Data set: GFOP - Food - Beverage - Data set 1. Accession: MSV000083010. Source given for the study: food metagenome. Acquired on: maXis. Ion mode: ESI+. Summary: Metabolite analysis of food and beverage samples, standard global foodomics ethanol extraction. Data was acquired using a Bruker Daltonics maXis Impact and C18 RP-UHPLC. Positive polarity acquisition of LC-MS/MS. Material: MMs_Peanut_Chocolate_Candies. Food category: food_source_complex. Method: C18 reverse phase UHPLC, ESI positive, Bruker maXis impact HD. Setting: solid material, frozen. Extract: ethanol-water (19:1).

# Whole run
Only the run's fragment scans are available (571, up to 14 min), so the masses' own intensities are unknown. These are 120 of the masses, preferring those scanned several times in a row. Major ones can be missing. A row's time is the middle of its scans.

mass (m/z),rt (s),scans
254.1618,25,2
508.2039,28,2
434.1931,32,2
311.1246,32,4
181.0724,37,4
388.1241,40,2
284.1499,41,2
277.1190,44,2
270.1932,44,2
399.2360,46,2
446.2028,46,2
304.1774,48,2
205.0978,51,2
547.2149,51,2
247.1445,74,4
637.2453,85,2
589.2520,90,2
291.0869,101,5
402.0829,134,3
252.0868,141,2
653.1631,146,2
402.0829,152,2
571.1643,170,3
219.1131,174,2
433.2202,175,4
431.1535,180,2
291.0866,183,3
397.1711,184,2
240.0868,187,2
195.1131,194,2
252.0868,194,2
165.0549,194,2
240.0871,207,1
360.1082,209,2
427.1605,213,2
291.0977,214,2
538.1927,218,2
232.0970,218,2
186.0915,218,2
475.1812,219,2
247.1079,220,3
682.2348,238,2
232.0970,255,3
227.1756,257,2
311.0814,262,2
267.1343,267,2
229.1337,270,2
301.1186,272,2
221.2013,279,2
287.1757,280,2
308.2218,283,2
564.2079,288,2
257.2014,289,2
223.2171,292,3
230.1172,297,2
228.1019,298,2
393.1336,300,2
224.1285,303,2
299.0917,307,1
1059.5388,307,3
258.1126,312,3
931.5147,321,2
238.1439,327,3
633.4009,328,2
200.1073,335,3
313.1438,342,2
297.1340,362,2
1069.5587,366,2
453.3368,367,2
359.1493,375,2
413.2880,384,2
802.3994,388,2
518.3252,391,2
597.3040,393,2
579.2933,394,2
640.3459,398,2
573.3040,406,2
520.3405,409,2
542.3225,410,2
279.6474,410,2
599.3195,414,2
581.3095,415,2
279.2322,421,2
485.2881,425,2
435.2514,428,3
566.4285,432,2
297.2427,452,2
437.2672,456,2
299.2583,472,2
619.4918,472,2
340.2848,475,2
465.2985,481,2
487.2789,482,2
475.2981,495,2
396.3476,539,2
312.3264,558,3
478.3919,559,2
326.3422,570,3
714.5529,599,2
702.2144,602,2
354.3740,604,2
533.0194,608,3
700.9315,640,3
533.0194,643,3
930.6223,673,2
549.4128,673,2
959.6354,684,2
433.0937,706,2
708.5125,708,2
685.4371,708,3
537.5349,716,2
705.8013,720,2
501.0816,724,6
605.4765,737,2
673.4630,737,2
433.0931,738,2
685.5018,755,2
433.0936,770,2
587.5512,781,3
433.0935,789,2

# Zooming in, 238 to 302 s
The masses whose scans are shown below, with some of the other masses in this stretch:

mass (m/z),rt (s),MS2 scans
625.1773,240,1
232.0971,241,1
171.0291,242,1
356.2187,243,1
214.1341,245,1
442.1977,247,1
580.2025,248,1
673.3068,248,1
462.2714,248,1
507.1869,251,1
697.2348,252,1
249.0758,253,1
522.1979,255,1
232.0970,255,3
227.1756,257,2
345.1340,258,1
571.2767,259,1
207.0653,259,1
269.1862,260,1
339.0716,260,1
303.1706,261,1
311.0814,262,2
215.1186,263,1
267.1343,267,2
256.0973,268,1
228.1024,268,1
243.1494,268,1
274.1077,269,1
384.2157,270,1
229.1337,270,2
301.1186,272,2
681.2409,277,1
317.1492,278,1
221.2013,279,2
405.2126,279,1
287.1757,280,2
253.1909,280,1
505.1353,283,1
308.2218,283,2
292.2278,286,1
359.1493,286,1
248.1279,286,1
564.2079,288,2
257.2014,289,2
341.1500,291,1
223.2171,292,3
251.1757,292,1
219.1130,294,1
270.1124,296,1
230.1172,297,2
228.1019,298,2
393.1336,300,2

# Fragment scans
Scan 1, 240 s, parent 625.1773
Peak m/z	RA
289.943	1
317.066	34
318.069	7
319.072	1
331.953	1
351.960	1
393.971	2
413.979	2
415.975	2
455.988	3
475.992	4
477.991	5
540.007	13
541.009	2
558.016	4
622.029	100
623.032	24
Ion formula C28H33O16+; adduct and structure open. Much of the strong signal is not assigned to this ion.

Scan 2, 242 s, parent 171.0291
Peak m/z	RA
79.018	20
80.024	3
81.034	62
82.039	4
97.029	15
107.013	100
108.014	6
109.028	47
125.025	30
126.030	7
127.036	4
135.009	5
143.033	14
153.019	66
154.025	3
Tentatively Gallic acid, O=C(O)c1cc(O)c(O)c(O)c1 (C7H6O5, [M+H]+). Class: Benzene and substituted derivatives.
Chance of each structure for C7H6O5 [M+H]+: Gallic acid, O=C(O)c1cc(O)c(O)c(O)c1 0.63 | 7-oxabicyclo[4.2.0]octa-1(6),2,4-triene-4,5,8,8-tetrol, Oc1ccc2c(c1O)OC2(O)O 0.06 | other 0.31
Peak formulas, by exact mass: 79.018 C5H3O+ loss of C2H4O4 | 81.034 C5H5O+ loss of C2H2O4 | 97.029 C5H5O2+ loss of C2H2O3 | 109.028 C6H5O2+ loss of CH2O3 | 153.019 C7H5O4+ loss of H2O

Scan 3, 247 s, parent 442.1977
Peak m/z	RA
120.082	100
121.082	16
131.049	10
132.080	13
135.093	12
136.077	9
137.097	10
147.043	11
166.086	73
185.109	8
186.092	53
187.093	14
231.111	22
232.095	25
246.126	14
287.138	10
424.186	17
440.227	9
C23H28N3O6+; most likely C23H27N3O6 as [M+H]+. No structure assigned.
Chance of each structure for C23H27N3O6 [M+H]+: NC(CCC(=O)NC(Cc1ccccc1)C(=O)NC(Cc1ccccc1)C(=O)O)C(=O)O (in silico) 0.09 | NC(CCC(=O)NC(Cc1ccccc1)C(=O)O)C(=O)NC(Cc1ccccc1)C(=O)O (in silico) 0.08 | Glu-Phe-Phe, NC(CCC(=O)O)C(=O)NC(Cc1ccccc1)C(=O)NC(Cc1ccccc1)C(=O)O 0.04 | other 0.79
Peak formulas, by exact mass: 131.049 C9H7O+ | 132.080 C9H10N+ | 137.097 C9H13O+ | 147.043 C7H5N3O+• | 166.086 C9H12NO2+ | 185.109 C12H13N2+ | 186.092 C12H12NO+ | 246.126 C15H18O3+• | 287.138 C13H21NO6+• | 424.186 C23H26N3O5+ loss of H2O

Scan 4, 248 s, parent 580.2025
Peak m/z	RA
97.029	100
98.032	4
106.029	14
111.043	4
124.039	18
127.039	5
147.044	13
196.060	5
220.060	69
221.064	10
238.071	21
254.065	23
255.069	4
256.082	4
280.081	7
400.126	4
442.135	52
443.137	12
C27H34NO13+; most likely C27H33NO13 as [M+H]+. No structure assigned.
Peak formulas, by exact mass: 97.029 C5H5O2+ | 106.029 C6H4NO+ | 124.039 C6H6NO2+ | 127.039 C6H7O3+ | 147.044 C9H7O2+ | 196.060 C9H10NO4+ | 220.060 C11H10NO4+ | 238.071 C11H12NO5+ | 256.082 C11H14NO6+ | 280.081 C13H14NO6+ | 400.126 C17H22NO10+ loss of C10H12O3 | 442.135 C19H24NO11+ loss of C8H10O2

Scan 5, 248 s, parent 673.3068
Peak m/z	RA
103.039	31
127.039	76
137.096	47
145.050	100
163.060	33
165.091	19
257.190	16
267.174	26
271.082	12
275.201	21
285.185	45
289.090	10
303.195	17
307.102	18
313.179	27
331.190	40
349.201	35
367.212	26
C32H49O15+; most likely C32H48O15 as [M+H]+. No structure assigned.
Peak formulas, by exact mass: 103.039 C4H7O3+ | 127.039 C6H7O3+ | 137.096 C9H13O+ | 145.050 C6H9O4+ | 163.060 C6H11O5+ | 165.091 C10H13O2+ | 257.190 C18H25O+ | 267.174 C19H23O+ | 271.082 C12H15O7+ | 275.201 C18H27O2+ | 285.185 C19H25O2+ | 303.195 C19H27O3+ | 313.179 C20H25O3+ | 331.190 C20H27O4+ | 349.201 C20H29O5+ | 367.212 C20H31O6+

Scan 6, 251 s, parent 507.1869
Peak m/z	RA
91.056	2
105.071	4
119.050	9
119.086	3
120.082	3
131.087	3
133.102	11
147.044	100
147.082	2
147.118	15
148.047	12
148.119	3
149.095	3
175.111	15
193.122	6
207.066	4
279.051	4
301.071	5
Low-mass fragments fit 147.118 C11H15+, 133.102 C10H13+. No confident formula. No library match.

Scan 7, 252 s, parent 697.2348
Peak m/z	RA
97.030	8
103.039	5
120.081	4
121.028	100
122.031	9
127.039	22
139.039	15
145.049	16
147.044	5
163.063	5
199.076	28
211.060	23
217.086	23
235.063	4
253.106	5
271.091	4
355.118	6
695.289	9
C32H41O17+; most likely C32H40O17 as [M+H]+. No structure assigned.
Peak formulas, by exact mass: 97.030 C5H5O2+ | 103.039 C4H7O3+ | 121.028 C7H5O2+ | 127.039 C6H7O3+ | 139.039 C7H7O3+ | 145.049 C6H9O4+ | 147.044 C9H7O2+ | 199.076 C13H11O2+ | 211.060 C10H11O5+ | 217.086 C13H13O3+ | 355.118 C20H19O6+

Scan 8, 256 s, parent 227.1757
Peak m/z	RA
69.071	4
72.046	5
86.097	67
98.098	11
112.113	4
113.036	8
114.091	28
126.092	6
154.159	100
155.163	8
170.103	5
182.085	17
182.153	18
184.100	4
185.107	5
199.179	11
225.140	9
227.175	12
C12H23N2O2+; most likely C12H22N2O2 as [M+H]+. No structure assigned. Class: Carboxylic acids and derivatives. This scan alone may not settle the call.
Chance of each structure: Cyclo(L-leucyl-leucyl), CC(C)CC1NC(=O)C(CC(C)C)NC1=O as [M+H]+ 0.40 | Cyclo-(Leu-Ile), CCC(C)C1N=C(O)C(CC(C)C)N=C1O as [M+H]+ 0.07 | cyclo(L-isoleucyl-isoleucyl), CCC(C)C1NC(=O)C(C(C)CC)NC1=O as [M+H]+ 0.05 | Leucylleucine, CC(C)CC(N)C(=O)NC(CC(C)C)C(=O)O as [M+H-H2O]+ 0.04 | other 0.44
Peak formulas, by exact mass: 69.071 C5H9+ loss of C7H14N2O2 | 86.097 C5H12N+ loss of C7H11NO2 | 98.098 C6H12N+ loss of C6H11NO2 | 112.113 C7H14N+ loss of C5H9NO2 | 113.036 C4H5N2O2+ loss of C8H18 | 114.091 C6H12NO+ loss of C6H11NO | 126.092 C7H12NO+ loss of C5H11NO | 154.159 C10H20N+ loss of C2H3NO2 | 227.175 C12H23N2O2+ (precursor)

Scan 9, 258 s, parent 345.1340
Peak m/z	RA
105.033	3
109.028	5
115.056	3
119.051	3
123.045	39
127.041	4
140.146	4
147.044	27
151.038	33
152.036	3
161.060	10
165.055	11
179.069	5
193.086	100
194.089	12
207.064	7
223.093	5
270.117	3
Ion formula C19H21O6+; adduct and structure open. This scan alone may not settle the call.
Peak formulas, by exact mass: 123.045 C7H7O2+ | 147.044 C9H7O2+ loss of C10H14O4 | 151.038 C8H7O3+ loss of C11H14O3 | 161.060 C10H9O2+ loss of C9H12O4 | 165.055 C9H9O3+ loss of C10H12O3 | 193.086 C11H13O3+ loss of C8H8O3

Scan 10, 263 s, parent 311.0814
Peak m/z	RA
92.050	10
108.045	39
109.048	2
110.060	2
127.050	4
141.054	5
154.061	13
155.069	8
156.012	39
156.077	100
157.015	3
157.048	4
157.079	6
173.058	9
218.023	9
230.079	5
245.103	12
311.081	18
Likely Sulfadimethoxine, COc1cc(NS(=O)(=O)c2ccc(N)cc2)nc(OC)n1 (C12H14N4O4S, [M+H]+). Class: Benzene and substituted derivatives.
Chance of each structure for C12H14N4O4S [M+H]+: Sulfadimethoxine, COc1cc(NS(=O)(=O)c2ccc(N)cc2)nc(OC)n1 0.79 | sulphamoprine, COc1cc(OC)nc(NS(=O)(=O)c2ccc(N)cc2)n1 0.09 | Sulfadoxine, COc1ncnc(NS(=O)(=O)c2ccc(N)cc2)c1OC 0.05 | other 0.07
Peak formulas, by exact mass: 92.050 C6H6N+ (*c1ccc(N)cc1) | 108.045 C6H6NO+ | 127.050 C5H7N2O2+ loss of C7H8N2O2S | 154.061 C6H8N3O2+ (*Nc1cc(OC)nc(OC)n1) | 156.012 C6H6NO2S+ (*S(=O)(=O)c1ccc(N)cc1) | 156.077 C6H10N3O2+ (*Nc1cc(OC)nc(OC)n1) | 218.023 C6H8N3O4S+ (*S(=O)(=O)Nc1cc(OC)nc(OC)n1) | 245.103 C12H13N4O2+ loss of H2O2S | 311.081 C12H15N4O4S+ (precursor)

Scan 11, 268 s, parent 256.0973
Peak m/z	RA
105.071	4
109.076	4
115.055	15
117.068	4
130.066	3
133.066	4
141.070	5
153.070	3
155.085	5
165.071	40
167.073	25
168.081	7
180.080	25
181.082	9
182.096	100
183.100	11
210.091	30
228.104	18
Tentatively O=Cc1ccc2n1C(Cc1ccccc1)C(=O)OC2 (C15H13NO3, [M+H]+).
Chance of each structure for C15H13NO3 [M+H]+: O=Cc1ccc2n1C(Cc1ccccc1)C(=O)OC2 0.62 | O=C(O)Cc1cc2c([nH]1)C(=O)c1ccccc1CC2 0.04 | other 0.34
Peak formulas, by exact mass: 115.055 C9H7+ loss of C6H7NO3 | 133.066 C9H9O+ loss of C6H5NO2 | 141.070 C11H9+ loss of C4H5NO3 | 165.071 C13H9+ loss of C2H5NO3 | 167.073 C12H9N+• | 168.081 C12H10N+ loss of C3H4O3 | 180.080 C13H10N+ loss of C2H4O3 | 182.096 C13H12N+ loss of C2H2O3 | 210.091 C14H12NO+ loss of CH2O2

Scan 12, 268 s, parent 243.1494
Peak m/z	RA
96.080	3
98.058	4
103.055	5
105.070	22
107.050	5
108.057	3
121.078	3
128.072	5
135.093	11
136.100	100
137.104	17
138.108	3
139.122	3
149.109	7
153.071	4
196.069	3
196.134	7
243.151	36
C15H19N2O+; most likely C15H18N2O as [M+H]+. No structure assigned. This scan alone may not settle the call.
Peak formulas, by exact mass: 103.055 C8H7+ loss of C7H12N2O | 105.070 C8H9+ loss of C7H10N2O | 107.050 C7H7O+ loss of C8H12N2 | 136.100 C8H12N2+• | 149.109 C9H13N2+ loss of C6H6O | 243.151 C15H19N2O+ (precursor)

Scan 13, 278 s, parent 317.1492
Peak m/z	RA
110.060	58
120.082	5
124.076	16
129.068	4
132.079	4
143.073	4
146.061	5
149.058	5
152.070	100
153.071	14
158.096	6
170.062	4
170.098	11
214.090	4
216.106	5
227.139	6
Best ion formula, uncertain: C17H21N2O4+. This scan alone may not settle the call.
Peak formulas, by exact mass: 110.060 C6H8NO+ | 120.082 C8H10N+ loss of C9H11NO4 | 124.076 C7H10NO+ loss of C10H11NO3 | 146.061 C9H8NO+ loss of C8H13NO3 | 152.070 C8H10NO2+ loss of C9H11NO2 | 158.096 C11H12N+ loss of C6H9NO4

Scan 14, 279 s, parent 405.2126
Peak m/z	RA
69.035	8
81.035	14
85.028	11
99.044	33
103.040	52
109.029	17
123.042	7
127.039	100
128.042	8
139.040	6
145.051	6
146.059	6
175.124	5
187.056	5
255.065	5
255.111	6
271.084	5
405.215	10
Low-mass fragments fit 145.051 C7H5N4+, 139.040 C7H7O3+, 127.039 C6H7O3+, 109.029 C6H5O2+, 99.044 C5H7O2+, 85.028 C4H5O2+. No confident formula. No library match.

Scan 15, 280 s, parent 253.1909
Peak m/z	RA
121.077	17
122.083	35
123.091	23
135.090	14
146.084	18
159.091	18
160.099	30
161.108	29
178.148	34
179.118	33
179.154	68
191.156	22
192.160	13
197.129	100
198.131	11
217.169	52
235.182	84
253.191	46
Best ion formula, uncertain: C14H25N2O2+. This spectrum alone may not be enough to confirm it.

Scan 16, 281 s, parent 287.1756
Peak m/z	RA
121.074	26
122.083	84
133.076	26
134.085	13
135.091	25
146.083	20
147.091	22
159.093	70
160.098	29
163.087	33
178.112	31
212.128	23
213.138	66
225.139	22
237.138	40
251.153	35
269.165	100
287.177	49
Precursor loses H2O to 269.165. Low-mass fragments fit 133.076 C8H9N2+. No confident formula. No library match.

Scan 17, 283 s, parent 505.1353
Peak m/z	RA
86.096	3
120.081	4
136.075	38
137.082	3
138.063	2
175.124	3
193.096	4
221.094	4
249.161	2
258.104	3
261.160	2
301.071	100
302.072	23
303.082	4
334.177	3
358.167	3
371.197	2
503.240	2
C24H25O12+; most likely C24H24O12 as [M+H]+. No structure assigned. This scan alone may not settle the call.
Chance of each structure for C24H24O12 [M+H]+: O=C(O)CC(=O)OCC1OC(Oc2cc(O)c3c(c2)OC(c2ccccc2)CC3=O)C(O)C(O)C1O (in silico) 0.17 | other 0.83
Peak formulas, by exact mass: 301.071 C16H13O6+

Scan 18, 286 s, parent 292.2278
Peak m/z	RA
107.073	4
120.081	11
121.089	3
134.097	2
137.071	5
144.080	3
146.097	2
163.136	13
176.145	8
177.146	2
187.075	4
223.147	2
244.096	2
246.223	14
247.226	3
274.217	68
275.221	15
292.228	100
C18H30NO2+; most likely C18H29NO2 as [M+H]+. No structure assigned.
Peak formulas, by exact mass: 120.081 C8H10N+ loss of C10H20O2 | 163.136 C11H17N+• | 246.223 C17H28N+ loss of CH2O2 | 274.217 C18H28NO+ loss of H2O | 292.228 C18H30NO2+ (precursor)

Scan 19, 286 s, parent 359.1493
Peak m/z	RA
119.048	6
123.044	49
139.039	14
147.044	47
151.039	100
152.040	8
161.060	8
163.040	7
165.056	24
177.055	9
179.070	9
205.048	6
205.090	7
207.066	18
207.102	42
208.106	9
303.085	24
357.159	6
C20H23O6+; most likely C20H22O6 as [M+H]+. No structure assigned.
Chance of each structure for C20H22O6 [M+H]+: 8-Prenylcatechin, CC(C)=CCc1c(O)cc(O)c2c1OC(c1ccc(O)c(O)c1)C(O)C2 0.08 | 6-Prenylcatechin, CC(C)=CCc1c(O)cc2c(c1O)CC(O)C(c1ccc(O)c(O)c1)O2 0.04 | other 0.88
Peak formulas, by exact mass: 123.044 C7H7O2+ | 139.039 C7H7O3+ | 147.044 C9H7O2+ | 151.039 C8H7O3+ | 161.060 C10H9O2+ loss of C10H14O4 | 163.040 C9H7O3+ loss of C11H16O3 | 165.056 C9H9O3+ loss of C11H14O3 | 177.055 C10H9O3+ loss of C10H14O3 | 207.066 C11H11O4+ loss of C9H12O2 | 207.102 C12H15O3+ loss of C8H8O3

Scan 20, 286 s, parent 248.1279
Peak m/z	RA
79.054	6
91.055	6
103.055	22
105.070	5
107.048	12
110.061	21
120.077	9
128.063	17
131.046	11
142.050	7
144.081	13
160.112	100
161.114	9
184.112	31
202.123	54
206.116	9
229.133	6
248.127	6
C14H18NO3+; most likely C14H17NO3 as [M+H]+. No structure assigned. Class: Carboxylic acids and derivatives.
Chance of each structure for C14H17NO3 [M+H]+: 2-(4-oxopent-2-en-2-ylamino)-3-phenylpropanoic acid, CC(=O)C=C(C)NC(Cc1ccccc1)C(=O)O 0.44 | other 0.56
Peak formulas, by exact mass: 79.054 C6H7+ loss of C8H11NO3 | 91.055 C7H7+ loss of C7H11NO3 | 103.055 C8H7+ loss of C6H11NO3 | 105.070 C8H9+ loss of C6H9NO3 | 110.061 C6H8NO+ loss of C8H10O2 | 128.063 C10H8+• | 142.050 C6H8NO3+ loss of C8H10 | 144.081 C10H10N+ loss of C4H8O3 | 160.112 C11H14N+ loss of C3H4O3 | 184.112 C13H14N+ loss of CH2O2 + H2O | 202.123 C13H16NO+ loss of CH2O2 | 248.127 C14H18NO3+ (precursor)

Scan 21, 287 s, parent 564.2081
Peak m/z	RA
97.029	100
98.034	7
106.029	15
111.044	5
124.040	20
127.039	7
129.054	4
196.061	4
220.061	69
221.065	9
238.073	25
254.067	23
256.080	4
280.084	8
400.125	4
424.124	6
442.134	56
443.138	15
Best ion formula, uncertain: C27H34NO12+.
Peak formulas, by exact mass: 97.029 C5H5O2+ | 106.029 C6H4NO+ | 111.044 C6H7O2+ | 124.040 C6H6NO2+ | 127.039 C6H7O3+ | 196.061 C9H10NO4+ | 220.061 C11H10NO4+ | 238.073 C11H12NO5+ | 254.067 C11H12NO6+ | 424.124 C19H22NO10+ loss of C8H12O2 | 442.134 C19H24NO11+ loss of C8H10O

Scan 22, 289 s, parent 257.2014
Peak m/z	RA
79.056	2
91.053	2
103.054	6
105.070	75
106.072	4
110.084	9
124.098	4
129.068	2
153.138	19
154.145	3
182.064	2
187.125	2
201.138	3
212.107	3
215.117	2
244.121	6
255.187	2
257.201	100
Low-mass fragments fit 105.070 C8H9+, 103.054 C8H7+. Formula candidates: C17H25N2+ 0.49. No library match.

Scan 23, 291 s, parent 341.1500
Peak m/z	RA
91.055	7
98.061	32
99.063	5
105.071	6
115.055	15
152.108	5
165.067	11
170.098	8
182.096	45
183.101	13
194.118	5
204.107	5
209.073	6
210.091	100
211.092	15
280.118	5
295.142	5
Low-mass fragments fit 152.108 C9H14NO+, 115.055 C9H7+, 91.055 C7H7+. No confident formula. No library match.

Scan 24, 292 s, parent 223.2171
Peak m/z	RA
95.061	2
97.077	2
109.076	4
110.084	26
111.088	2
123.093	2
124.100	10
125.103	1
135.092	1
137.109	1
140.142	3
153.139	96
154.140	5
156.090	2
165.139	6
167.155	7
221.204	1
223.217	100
C14H27N2+; most likely C14H26N2 as [M+H]+. No structure assigned.
Peak formulas, by exact mass: 153.139 C9H17N2+ loss of C5H10 | 165.139 C10H17N2+ loss of C4H10 | 167.155 C10H19N2+ loss of C4H8 | 223.217 C14H27N2+ (precursor)

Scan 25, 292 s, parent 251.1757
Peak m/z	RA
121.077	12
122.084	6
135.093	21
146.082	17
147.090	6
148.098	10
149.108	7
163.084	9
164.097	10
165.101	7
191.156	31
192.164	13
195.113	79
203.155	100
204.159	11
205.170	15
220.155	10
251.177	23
Best ion formula, uncertain: C14H23N2O2+. This ion alone may not settle the call.
Peak formulas, by exact mass: 149.108 C9H13N2+ loss of C5H10O2 | 191.156 C12H19N2+ loss of C2H4O2 | 192.164 C12H20N2+• | 195.113 C10H15N2O2+ loss of C4H8 | 203.155 C13H19N2+ loss of CH4O2 | 205.170 C13H21N2+ loss of CH2O2 | 251.177 C14H23N2O2+ (precursor)

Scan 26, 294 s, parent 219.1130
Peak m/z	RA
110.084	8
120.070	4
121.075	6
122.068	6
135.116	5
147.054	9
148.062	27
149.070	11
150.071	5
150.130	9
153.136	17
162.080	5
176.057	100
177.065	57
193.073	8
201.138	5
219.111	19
Best ion formula, uncertain: C12H15N2O2+.

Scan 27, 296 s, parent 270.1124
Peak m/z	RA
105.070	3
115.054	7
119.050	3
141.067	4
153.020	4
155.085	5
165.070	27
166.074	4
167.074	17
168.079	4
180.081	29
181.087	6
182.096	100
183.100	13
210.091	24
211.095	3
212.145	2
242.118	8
C16H16NO3+; most likely C16H15NO3 as [M+H]+. No structure assigned.
Peak formulas, by exact mass: 115.054 C9H7+ loss of C7H9NO3 | 155.085 C12H11+ loss of C4H5NO3 | 165.070 C13H9+ loss of C3H7NO3 | 167.074 C12H9N+• | 180.081 C13H10N+ loss of C3H6O3 | 182.096 C13H12N+ loss of C3H4O3 | 210.091 C14H12NO+ loss of C2H4O2 | 242.118 C15H16NO2+ loss of CO

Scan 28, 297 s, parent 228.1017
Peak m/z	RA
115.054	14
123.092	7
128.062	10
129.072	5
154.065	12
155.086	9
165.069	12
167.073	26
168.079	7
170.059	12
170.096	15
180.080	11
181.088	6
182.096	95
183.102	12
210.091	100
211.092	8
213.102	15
C14H14NO2+; most likely C14H13NO2 as [M+H]+. No structure assigned.
Peak formulas, by exact mass: 115.054 C9H7+ loss of C5H7NO2 | 128.062 C10H8+• | 154.065 C11H8N+ loss of C3H6O2 | 155.086 C12H11+ loss of C2H3NO2 | 165.069 C13H9+ loss of CH5NO2 | 167.073 C12H9N+• | 170.096 C12H12N+ loss of C2H2O2 | 180.080 C13H10N+ loss of CH4O2 | 182.096 C13H12N+ loss of CH2O2 | 210.091 C14H12NO+ loss of H2O

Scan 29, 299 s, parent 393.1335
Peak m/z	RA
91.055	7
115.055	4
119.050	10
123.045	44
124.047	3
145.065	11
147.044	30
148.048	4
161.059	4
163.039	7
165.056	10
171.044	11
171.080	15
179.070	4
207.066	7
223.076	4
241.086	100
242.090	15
C23H21O6+; most likely C23H20O6 as [M+H]+. No structure assigned.
Chance of each structure for C23H20O6 [M+H]+: Oc1ccc(C2Oc3c(C=Cc4ccccc4)c(O)cc(O)c3CC2O)cc1O (in silico) 0.17 | other 0.83
Peak formulas, by exact mass: 91.055 C7H7+ | 119.050 C8H7O+ | 123.045 C7H7O2+ | 145.065 C10H9O+ | 147.044 C9H7O2+ | 163.039 C9H7O3+ | 165.056 C9H9O3+ | 171.044 C11H7O2+ | 171.080 C12H11O+ | 207.066 C11H11O4+ loss of C12H10O2 | 223.076 C15H11O2+ loss of C8H10O4 | 241.086 C15H13O3+ loss of C8H8O3

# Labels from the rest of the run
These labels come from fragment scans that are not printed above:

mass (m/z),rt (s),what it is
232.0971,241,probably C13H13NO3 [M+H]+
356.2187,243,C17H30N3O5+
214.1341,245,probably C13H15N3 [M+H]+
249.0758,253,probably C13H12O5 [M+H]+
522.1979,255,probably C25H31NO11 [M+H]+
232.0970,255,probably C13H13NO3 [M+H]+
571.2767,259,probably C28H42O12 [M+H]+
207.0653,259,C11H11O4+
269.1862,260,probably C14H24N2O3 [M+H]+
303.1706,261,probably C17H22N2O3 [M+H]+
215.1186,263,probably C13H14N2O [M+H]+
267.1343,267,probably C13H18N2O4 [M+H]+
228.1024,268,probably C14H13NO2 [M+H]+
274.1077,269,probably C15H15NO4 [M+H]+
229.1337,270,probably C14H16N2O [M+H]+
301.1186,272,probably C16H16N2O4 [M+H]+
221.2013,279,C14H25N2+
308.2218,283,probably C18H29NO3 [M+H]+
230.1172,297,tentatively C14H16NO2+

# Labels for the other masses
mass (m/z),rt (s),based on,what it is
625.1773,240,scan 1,probably C28H33O16+ (the spectrum may be mixed)
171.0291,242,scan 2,"tentatively Gallic acid, C7H6O5 [M+H]+"
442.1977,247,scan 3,probably C23H27N3O6 [M+H]+
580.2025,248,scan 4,probably C27H33NO13 [M+H]+
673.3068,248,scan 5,probably C32H48O15 [M+H]+
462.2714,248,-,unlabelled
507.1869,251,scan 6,unlabelled
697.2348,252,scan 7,probably C32H40O17 [M+H]+
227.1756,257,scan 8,probably C12H22N2O2 [M+H]+
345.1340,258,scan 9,probably C19H21O6+
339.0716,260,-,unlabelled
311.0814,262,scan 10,"likely Sulfadimethoxine, C12H14N4O4S [M+H]+, often an added standard"
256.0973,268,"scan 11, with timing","tentatively O=Cc1ccc2n1C(Cc1ccccc1)C(=O)OC2, C15H13NO3 [M+H]+, though it may just be [M+H-H2O]+ of the molecule that gives 274.1077 (C15H15NO4)"
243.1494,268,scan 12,probably C15H18N2O [M+H]+
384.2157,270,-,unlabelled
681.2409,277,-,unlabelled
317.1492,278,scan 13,tentatively C17H21N2O4+
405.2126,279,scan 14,unlabelled
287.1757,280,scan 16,unlabelled
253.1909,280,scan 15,tentatively C14H25N2O2+
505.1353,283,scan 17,probably C24H24O12 [M+H]+
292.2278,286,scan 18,probably C18H29NO2 [M+H]+
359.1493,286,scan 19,probably C20H22O6 [M+H]+
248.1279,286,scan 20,probably C14H17NO3 [M+H]+
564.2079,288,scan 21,tentatively C27H34NO12+
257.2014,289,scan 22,unlabelled
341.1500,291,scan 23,unlabelled
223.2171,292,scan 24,probably C14H26N2 [M+H]+
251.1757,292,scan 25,tentatively C14H23N2O2+
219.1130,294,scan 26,tentatively C12H15N2O2+
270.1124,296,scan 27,probably C16H15NO3 [M+H]+
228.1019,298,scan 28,probably C14H13NO2 [M+H]+
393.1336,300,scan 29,probably C23H20O6 [M+H]+